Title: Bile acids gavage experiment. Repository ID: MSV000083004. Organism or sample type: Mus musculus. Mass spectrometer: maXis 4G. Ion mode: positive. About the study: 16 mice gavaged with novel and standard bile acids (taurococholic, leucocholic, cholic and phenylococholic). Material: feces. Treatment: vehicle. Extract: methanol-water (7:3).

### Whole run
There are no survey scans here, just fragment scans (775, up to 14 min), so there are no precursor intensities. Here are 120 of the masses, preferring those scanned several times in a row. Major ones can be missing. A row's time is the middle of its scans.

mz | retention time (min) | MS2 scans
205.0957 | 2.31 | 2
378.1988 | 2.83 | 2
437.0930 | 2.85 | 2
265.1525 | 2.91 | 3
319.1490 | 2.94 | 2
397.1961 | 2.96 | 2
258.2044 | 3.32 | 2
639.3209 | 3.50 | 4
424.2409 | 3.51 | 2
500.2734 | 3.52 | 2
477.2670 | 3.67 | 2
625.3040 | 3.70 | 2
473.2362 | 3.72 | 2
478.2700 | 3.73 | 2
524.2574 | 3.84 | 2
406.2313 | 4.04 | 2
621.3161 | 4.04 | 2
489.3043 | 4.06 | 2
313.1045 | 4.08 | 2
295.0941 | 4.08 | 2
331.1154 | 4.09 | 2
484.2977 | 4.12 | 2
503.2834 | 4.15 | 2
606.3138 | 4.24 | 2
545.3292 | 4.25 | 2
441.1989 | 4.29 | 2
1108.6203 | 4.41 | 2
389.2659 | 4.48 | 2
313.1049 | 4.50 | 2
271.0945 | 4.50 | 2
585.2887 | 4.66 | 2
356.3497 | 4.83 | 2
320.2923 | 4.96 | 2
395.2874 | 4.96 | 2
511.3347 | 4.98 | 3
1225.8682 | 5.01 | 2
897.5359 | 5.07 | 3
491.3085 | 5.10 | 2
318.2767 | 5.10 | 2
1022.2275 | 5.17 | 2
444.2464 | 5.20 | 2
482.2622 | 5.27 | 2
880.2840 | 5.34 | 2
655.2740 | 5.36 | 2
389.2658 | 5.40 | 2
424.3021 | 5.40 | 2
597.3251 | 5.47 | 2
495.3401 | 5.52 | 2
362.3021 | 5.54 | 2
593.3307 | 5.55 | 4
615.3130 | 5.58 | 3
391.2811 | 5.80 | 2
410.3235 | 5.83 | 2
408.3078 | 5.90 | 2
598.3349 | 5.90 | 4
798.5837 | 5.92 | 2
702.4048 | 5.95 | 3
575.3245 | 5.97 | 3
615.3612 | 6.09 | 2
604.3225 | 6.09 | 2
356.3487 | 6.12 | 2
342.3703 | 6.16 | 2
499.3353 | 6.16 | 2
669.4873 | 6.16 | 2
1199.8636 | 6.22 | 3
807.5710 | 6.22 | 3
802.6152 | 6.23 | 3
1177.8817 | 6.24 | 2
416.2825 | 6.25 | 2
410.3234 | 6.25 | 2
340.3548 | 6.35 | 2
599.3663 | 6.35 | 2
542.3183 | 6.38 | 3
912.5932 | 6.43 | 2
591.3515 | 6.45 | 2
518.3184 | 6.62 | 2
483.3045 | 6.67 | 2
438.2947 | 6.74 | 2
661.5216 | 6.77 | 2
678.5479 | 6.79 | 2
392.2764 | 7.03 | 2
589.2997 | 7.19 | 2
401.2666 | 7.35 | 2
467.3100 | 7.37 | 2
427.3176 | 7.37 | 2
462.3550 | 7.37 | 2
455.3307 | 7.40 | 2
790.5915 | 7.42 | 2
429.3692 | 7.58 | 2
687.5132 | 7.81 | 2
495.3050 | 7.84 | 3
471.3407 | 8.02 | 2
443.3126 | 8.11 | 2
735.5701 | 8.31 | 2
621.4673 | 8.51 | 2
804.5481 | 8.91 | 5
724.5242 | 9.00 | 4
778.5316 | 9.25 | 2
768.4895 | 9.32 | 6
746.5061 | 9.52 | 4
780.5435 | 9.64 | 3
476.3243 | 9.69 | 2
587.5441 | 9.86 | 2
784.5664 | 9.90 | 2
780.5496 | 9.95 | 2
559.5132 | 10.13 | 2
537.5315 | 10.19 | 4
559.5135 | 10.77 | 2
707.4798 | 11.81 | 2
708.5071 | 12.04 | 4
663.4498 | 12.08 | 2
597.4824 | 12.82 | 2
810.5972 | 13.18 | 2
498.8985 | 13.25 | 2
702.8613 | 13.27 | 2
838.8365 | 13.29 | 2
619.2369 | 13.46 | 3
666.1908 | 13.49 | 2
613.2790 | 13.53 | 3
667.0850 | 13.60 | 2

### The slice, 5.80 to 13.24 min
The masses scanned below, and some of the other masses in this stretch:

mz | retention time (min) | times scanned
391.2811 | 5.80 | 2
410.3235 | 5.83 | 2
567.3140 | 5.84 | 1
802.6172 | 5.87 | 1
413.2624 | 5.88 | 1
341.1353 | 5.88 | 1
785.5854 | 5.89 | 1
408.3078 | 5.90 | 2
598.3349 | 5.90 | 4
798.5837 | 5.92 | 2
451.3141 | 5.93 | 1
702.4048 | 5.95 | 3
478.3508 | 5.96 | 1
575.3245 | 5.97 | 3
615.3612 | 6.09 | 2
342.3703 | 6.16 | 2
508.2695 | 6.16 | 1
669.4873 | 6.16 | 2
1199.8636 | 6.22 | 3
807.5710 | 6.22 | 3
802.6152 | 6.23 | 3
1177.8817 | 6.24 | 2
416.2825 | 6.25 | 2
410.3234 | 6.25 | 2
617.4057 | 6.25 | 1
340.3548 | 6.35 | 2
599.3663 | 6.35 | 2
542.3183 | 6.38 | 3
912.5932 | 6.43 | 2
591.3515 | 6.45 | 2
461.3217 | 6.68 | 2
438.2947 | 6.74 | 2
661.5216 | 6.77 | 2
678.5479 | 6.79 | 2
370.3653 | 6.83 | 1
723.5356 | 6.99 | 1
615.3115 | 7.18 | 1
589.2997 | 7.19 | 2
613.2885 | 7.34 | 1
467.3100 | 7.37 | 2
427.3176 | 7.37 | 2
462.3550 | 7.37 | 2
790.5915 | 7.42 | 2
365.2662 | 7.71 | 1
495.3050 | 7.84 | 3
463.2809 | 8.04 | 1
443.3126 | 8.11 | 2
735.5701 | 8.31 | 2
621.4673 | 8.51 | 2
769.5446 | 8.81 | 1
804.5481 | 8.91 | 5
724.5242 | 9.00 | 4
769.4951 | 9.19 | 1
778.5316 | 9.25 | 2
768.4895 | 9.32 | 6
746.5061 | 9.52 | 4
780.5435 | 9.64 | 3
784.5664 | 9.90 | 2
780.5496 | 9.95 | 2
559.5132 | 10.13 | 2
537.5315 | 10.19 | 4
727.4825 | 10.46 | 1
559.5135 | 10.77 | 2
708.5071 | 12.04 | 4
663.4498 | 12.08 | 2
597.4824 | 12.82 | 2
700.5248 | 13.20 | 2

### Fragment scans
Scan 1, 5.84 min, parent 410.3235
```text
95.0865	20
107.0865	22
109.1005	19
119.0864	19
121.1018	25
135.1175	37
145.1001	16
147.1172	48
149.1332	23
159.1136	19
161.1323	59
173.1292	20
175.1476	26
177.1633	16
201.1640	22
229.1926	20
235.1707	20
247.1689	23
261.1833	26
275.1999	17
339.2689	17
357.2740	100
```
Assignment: Ion formula C24H44NO4+; adduct and structure open.
Annotated peaks: 95.0865 = C7H11+; 107.0865 = C8H11+; 109.1005 = C8H13+; 119.0864 = C9H11+; 121.1018 = C9H13+; 135.1175 = C10H15+; 147.1172 = C11H15+; 149.1332 = C11H17+; 161.1323 = C12H17+; 175.1476 = C13H19+; 177.1633 = C13H21+; 201.1640 = C15H21+; 235.1707 = C15H23O2+; 339.2689 = C24H35O+

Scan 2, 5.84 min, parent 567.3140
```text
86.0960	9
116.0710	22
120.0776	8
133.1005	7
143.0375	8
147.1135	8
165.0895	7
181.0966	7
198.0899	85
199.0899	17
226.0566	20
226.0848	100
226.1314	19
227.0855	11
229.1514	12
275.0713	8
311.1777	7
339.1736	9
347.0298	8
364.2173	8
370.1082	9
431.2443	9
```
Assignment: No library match. No formula scored well. Small ions: 116.0710 C5H10NO2+, 86.0960 C5H12N+.

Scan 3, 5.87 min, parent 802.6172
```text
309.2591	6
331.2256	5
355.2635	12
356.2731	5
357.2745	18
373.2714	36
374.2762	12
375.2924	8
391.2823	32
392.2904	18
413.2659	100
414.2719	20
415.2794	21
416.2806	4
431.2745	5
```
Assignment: Ion formula probably C48H84NO8+. Another ion of the same compound would help confirm this.

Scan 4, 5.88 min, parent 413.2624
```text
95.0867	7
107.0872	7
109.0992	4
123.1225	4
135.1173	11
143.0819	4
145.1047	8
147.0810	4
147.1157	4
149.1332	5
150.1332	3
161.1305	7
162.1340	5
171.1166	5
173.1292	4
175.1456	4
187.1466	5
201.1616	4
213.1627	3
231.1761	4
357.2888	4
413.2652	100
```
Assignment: Ion formula probably C24H38NaO4+.

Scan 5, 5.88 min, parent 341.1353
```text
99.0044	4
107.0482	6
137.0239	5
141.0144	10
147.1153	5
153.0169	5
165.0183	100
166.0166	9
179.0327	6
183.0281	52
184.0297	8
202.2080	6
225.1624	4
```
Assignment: Likely formula C20H20O5 ([M+H]+, ion C20H21O5+). Likely class: Flavonoids.
Chance of each structure for C20H20O5 [M+H]+: 0.15 CC(C)=CCc1c(O)cc2c(c1O)C(=O)CC(c1cccc(O)c1)O2; 0.12 8-Prenylnaringenin, CC(C)=CCc1c(O)cc(O)c2c1OC(c1ccc(O)cc1)CC2=O; 0.08 CC(C)=CCc1c(O)cc2c(c1O)C(=O)CC(c1ccccc1O)O2; 0.04 6-Prenylnaringenin, CC(C)=CCc1c(O)cc2c(c1O)C(=O)CC(c1ccc(O)cc1)O2; 0.61 not listed
Annotated peaks: 107.0482 = C7H7O+; 137.0239 = C7H5O3+; 165.0183 = C8H5O4+; 183.0281 = C8H7O5+; 225.1624 = C17H21+

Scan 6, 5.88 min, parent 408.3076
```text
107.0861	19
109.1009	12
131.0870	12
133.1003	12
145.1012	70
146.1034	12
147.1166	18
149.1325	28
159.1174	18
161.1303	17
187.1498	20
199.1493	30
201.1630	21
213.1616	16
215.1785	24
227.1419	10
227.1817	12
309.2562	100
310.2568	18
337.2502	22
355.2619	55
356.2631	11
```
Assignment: Tentative: 12-Ketolithocholic acid (C24H38O4, [M+NH4]+), CC(CCC(=O)O)C1CCC2C3CCC4CC(O)CCC4(C)C3CC(=O)C12C, or a close isomer.
Annotated peaks: 107.0861 = C8H11+; 109.1009 = C8H13+; 133.1003 = C10H13+; 145.1012 = C11H13+; 147.1166 = C11H15+; 149.1325 = C11H17+; 159.1174 = C12H15+; 199.1493 = C15H19+; 201.1630 = C15H21+; 215.1785 = C16H23+; 309.2562 = C23H33+; 355.2619 = C24H35O2+

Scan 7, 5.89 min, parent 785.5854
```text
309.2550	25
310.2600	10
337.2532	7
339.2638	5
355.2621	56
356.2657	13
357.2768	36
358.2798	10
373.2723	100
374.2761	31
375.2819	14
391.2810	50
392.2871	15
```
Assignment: Ion formula probably C48H81O8+.
Annotated peaks: 337.2532 = C24H33O+; 355.2621 = C24H35O2+; 357.2768 = C24H37O2+; 373.2723 = C24H37O3+

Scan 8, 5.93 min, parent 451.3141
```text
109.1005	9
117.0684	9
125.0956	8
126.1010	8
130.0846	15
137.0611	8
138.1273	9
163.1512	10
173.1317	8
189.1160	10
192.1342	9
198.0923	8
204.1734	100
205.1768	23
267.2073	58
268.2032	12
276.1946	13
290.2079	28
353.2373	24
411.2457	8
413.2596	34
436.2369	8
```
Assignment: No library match. No formula scored well. Small ions: 138.1273 C9H16N+, 109.1005 C8H13+.

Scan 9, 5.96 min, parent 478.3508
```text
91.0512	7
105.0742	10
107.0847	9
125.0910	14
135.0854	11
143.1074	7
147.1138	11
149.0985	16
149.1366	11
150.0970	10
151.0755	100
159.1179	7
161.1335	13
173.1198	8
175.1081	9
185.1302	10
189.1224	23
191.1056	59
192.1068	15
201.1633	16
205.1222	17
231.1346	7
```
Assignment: Likely formula C28H44O5 ([M+NH4]+, ion C28H48NO5+).
Annotated peaks: 107.0847 = C8H11+; 143.1074 = C8H15O2+; 151.0755 = C9H11O2+; 159.1179 = C12H15+; 161.1335 = C12H17+; 191.1056 = C12H15O2+; 201.1633 = C15H21+; 205.1222 = C13H17O2+

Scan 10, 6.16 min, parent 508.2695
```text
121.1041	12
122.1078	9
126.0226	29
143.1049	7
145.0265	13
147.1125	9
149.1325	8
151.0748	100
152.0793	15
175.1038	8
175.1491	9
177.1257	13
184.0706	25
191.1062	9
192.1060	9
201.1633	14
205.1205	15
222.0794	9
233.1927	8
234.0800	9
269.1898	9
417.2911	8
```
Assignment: Ion formula probably C27H42NO6S+.
Annotated peaks: 126.0226 = C2H8NO3S+; 149.1325 = C11H17+; 151.0748 = C9H11O2+; 175.1491 = C13H19+; 191.1062 = C12H15O2+; 192.1060 = C8H18NO2S+; 201.1633 = C15H21+; 222.0794 = C8H16NO4S+; 233.1927 = C13H29OS+; 234.0800 = C9H16NO4S+; 269.1898 = C19H25O+

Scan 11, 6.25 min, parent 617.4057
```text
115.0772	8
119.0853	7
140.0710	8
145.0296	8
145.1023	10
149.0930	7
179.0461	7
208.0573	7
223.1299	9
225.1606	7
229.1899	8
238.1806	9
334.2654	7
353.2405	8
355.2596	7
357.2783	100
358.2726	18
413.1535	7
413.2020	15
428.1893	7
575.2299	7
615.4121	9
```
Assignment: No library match. No formula scored well. Small ions: 145.1023 C11H13+, 140.0710 C7H10NO2+, 119.0853 C9H11+.

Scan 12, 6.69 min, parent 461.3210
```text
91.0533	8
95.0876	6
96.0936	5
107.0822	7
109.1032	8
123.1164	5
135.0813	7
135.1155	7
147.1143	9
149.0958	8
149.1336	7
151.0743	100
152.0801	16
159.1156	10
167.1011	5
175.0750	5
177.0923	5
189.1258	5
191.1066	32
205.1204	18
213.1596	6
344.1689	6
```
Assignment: Ion formula probably C28H45O5+. This scan alone may not settle the call.

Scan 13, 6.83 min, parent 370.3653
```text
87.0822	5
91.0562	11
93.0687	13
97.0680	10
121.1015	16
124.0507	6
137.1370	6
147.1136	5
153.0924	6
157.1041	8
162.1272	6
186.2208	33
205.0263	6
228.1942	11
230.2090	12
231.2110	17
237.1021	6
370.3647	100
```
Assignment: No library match. No formula scored well. Small ions: 162.1272 C11H16N+, 121.1015 C9H13+.

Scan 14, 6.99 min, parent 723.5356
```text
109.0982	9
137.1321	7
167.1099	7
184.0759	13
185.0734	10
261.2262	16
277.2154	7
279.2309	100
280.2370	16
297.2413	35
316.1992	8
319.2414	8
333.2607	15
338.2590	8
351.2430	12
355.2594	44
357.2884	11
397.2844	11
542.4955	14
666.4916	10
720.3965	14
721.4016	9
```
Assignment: Ion formula probably C39H77N2NaO6P+. The call may need more than this one scan.
Annotated peaks: 137.1321 = C10H17+; 184.0759 = C12H10NO+

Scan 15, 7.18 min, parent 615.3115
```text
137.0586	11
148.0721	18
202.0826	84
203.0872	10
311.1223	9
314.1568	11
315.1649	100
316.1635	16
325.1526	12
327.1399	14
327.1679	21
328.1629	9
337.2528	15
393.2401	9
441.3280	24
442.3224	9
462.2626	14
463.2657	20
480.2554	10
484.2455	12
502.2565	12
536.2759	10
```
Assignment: Likely formula C33H44N4O6 ([M+Na]+, ion C33H44N4NaO6+). This scan alone may not settle the call.
Chance of each structure for C33H44N4O6 [M+Na]+: 0.12 C=CC1=C(C)C(Cc2[nH]c(CC3=C(CCC(=O)O)C(C)C(=CC4NC(=O)C(C)C4CC)N3)c(CCC(=O)O)c2C)NC1=O; 0.88 not listed
Annotated peaks: 137.0586 = C6H7N3O+•; 148.0721 = C4H10N3O3+; 202.0826 = C7H12N3O4+; 314.1568 = C13H25NNaO6+; 316.1635 = C15H23N3NaO3+; 328.1629 = C16H23N3NaO3+; 337.2528 = C24H33O+; 441.3280 = C31H41N2+; 480.2554 = C32H34NO3+

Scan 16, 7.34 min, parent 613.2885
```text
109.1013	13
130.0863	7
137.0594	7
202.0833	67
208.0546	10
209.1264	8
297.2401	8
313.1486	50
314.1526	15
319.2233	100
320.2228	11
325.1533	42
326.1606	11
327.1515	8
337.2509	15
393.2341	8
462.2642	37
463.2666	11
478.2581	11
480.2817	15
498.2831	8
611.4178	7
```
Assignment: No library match. Ranked ion formulas (unconfirmed): C24H45N4O14+ 0.08. Small ions: 109.1013 C8H13+.

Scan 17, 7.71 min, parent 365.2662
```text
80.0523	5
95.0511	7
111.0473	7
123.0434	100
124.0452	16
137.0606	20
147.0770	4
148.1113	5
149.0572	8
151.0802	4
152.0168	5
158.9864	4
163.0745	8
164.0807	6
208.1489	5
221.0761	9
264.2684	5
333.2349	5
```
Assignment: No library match. Ranked ion formulas (unconfirmed): C22H37O4+ 0.44. Small ions: 137.0606 C8H9O2+.

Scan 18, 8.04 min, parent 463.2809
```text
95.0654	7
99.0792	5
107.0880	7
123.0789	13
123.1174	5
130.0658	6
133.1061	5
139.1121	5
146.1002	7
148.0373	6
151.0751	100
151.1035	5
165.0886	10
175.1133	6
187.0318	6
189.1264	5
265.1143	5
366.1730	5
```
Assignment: Ion formula probably C28H40NaO4+. Another ion of the same compound would help confirm this.
Annotated peaks: 123.0789 = C6H12NaO+; 123.1174 = C9H15+; 139.1121 = C9H15O+; 151.0751 = C9H11O2+; 165.0886 = C8H14NaO2+; 189.1264 = C13H17O+

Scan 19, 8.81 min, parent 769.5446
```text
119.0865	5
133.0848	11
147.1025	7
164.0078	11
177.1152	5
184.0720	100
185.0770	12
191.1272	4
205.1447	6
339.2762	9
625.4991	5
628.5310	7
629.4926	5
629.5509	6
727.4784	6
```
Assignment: Ion formula probably C42H78N2O8P+.
Annotated peaks: 119.0865 = C9H11+; 147.1025 = C7H15O3+; 191.1272 = C9H19O4+; 205.1447 = C10H21O4+; 339.2762 = C16H40N2O3P+; 628.5310 = C40H70NO4+

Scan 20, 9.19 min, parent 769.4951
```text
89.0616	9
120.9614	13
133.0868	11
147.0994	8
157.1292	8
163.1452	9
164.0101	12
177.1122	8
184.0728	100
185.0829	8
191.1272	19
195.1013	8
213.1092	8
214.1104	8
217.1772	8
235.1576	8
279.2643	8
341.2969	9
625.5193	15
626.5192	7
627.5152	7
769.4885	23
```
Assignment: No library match. No formula scored well. Small ions: 133.0868 C6H13O3+.

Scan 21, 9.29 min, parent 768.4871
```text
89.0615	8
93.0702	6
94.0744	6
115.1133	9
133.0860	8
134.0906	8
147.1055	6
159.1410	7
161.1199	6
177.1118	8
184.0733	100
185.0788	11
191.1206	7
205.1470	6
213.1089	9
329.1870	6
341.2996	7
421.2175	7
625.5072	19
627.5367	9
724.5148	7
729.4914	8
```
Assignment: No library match. No formula scored well. Small ions: 93.0702 C7H9+.

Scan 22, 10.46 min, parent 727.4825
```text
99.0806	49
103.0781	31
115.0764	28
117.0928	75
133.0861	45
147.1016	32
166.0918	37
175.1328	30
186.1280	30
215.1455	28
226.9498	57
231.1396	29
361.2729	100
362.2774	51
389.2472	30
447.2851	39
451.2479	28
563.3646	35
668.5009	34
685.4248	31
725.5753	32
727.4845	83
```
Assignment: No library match. No formula scored well. Small ions: 115.0764 C6H11O2+.

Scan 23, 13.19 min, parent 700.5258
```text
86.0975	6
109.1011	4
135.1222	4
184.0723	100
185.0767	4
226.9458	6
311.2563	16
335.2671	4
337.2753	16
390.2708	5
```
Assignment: Ion formula probably C39H75NO7P+.
Annotated peaks: 86.0975 = C5H12N+; 109.1011 = C8H13+; 184.0723 = C5H15NO4P+; 311.2563 = C19H35O3+; 337.2753 = C21H37O3+

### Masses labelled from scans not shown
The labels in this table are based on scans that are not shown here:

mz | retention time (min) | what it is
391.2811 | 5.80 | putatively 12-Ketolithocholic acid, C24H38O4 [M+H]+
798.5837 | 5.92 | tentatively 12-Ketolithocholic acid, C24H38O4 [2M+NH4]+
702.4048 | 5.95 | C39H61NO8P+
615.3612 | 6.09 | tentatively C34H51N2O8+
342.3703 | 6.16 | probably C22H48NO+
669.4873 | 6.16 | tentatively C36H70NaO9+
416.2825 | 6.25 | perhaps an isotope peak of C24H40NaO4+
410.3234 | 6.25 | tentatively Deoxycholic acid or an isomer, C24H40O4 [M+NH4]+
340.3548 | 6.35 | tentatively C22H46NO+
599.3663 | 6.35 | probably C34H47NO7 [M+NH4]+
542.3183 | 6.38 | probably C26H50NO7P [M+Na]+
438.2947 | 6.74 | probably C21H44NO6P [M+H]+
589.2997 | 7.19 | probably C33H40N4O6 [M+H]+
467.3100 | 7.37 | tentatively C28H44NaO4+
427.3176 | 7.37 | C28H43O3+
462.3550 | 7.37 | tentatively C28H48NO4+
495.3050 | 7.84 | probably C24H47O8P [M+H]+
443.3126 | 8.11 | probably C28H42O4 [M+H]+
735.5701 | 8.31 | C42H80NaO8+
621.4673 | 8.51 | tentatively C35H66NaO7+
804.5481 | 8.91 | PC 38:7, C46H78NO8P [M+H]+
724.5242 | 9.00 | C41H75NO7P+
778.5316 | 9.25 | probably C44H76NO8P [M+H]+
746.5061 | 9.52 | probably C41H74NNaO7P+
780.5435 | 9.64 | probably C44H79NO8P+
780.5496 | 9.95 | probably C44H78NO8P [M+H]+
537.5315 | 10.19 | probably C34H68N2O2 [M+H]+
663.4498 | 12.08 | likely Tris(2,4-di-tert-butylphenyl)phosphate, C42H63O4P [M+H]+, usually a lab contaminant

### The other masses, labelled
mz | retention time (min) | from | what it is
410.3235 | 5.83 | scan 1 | C24H44NO4+
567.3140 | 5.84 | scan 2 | unassigned
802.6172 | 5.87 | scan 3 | tentatively C48H84NO8+
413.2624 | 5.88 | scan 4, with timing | probably [M+Na]+ of the molecule that gives 408.3078 (tentatively 12-Ketolithocholic acid or an isomer)
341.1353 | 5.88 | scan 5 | probably C20H20O5 [M+H]+
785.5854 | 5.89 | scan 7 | tentatively C48H81O8+
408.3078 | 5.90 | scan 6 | tentatively 12-Ketolithocholic acid or an isomer, C24H38O4 [M+NH4]+
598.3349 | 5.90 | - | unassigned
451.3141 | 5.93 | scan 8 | unassigned
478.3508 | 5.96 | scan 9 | probably C28H44O5 [M+NH4]+
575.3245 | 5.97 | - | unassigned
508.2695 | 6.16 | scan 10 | tentatively C27H42NO6S+
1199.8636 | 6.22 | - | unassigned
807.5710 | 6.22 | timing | probably [2M+Na]+ of the molecule that gives 410.3234 (tentatively Deoxycholic acid or an isomer)
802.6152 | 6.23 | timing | probably [2M+NH4]+ of the molecule that gives 410.3234 (tentatively Deoxycholic acid or an isomer)
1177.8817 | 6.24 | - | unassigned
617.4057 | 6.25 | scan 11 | unassigned
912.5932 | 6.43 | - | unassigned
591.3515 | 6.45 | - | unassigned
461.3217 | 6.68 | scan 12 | tentatively C28H45O5+
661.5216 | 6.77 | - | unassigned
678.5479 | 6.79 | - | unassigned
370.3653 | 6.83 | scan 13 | unassigned
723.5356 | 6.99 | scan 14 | tentatively C39H77N2NaO6P+
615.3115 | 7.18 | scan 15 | probably C33H44N4O6 [M+Na]+
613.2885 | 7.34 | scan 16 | unassigned
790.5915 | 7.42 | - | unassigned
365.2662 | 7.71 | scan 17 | unassigned
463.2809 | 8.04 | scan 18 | tentatively C28H40NaO4+
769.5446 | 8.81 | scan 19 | tentatively C42H78N2O8P+
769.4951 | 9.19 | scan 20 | unassigned
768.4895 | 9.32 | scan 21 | unassigned
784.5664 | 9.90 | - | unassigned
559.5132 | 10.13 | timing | probably [M+Na]+ of the molecule that gives 537.5315 (C34H68N2O2)
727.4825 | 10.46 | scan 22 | unassigned
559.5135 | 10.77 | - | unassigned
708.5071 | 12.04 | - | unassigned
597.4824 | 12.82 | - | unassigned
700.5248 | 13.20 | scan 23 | tentatively C39H75NO7P+

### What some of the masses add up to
- At 5.90 min, 2 masses probably come from one molecule, tentatively 12-Ketolithocholic acid or an isomer (C24H38O4): 408.3078 [M+NH4]+ and 413.2624 [M+Na]+.
- At 6.25 min, 3 masses probably come from one molecule, tentatively Deoxycholic acid or an isomer (C24H40O4): 410.3234 [M+NH4]+, 807.5710 [2M+Na]+ and 802.6152 [2M+NH4]+.
- At 10.19 min, 2 masses probably come from one molecule, C34H68N2O2: 537.5315 [M+H]+ and 559.5132 [M+Na]+.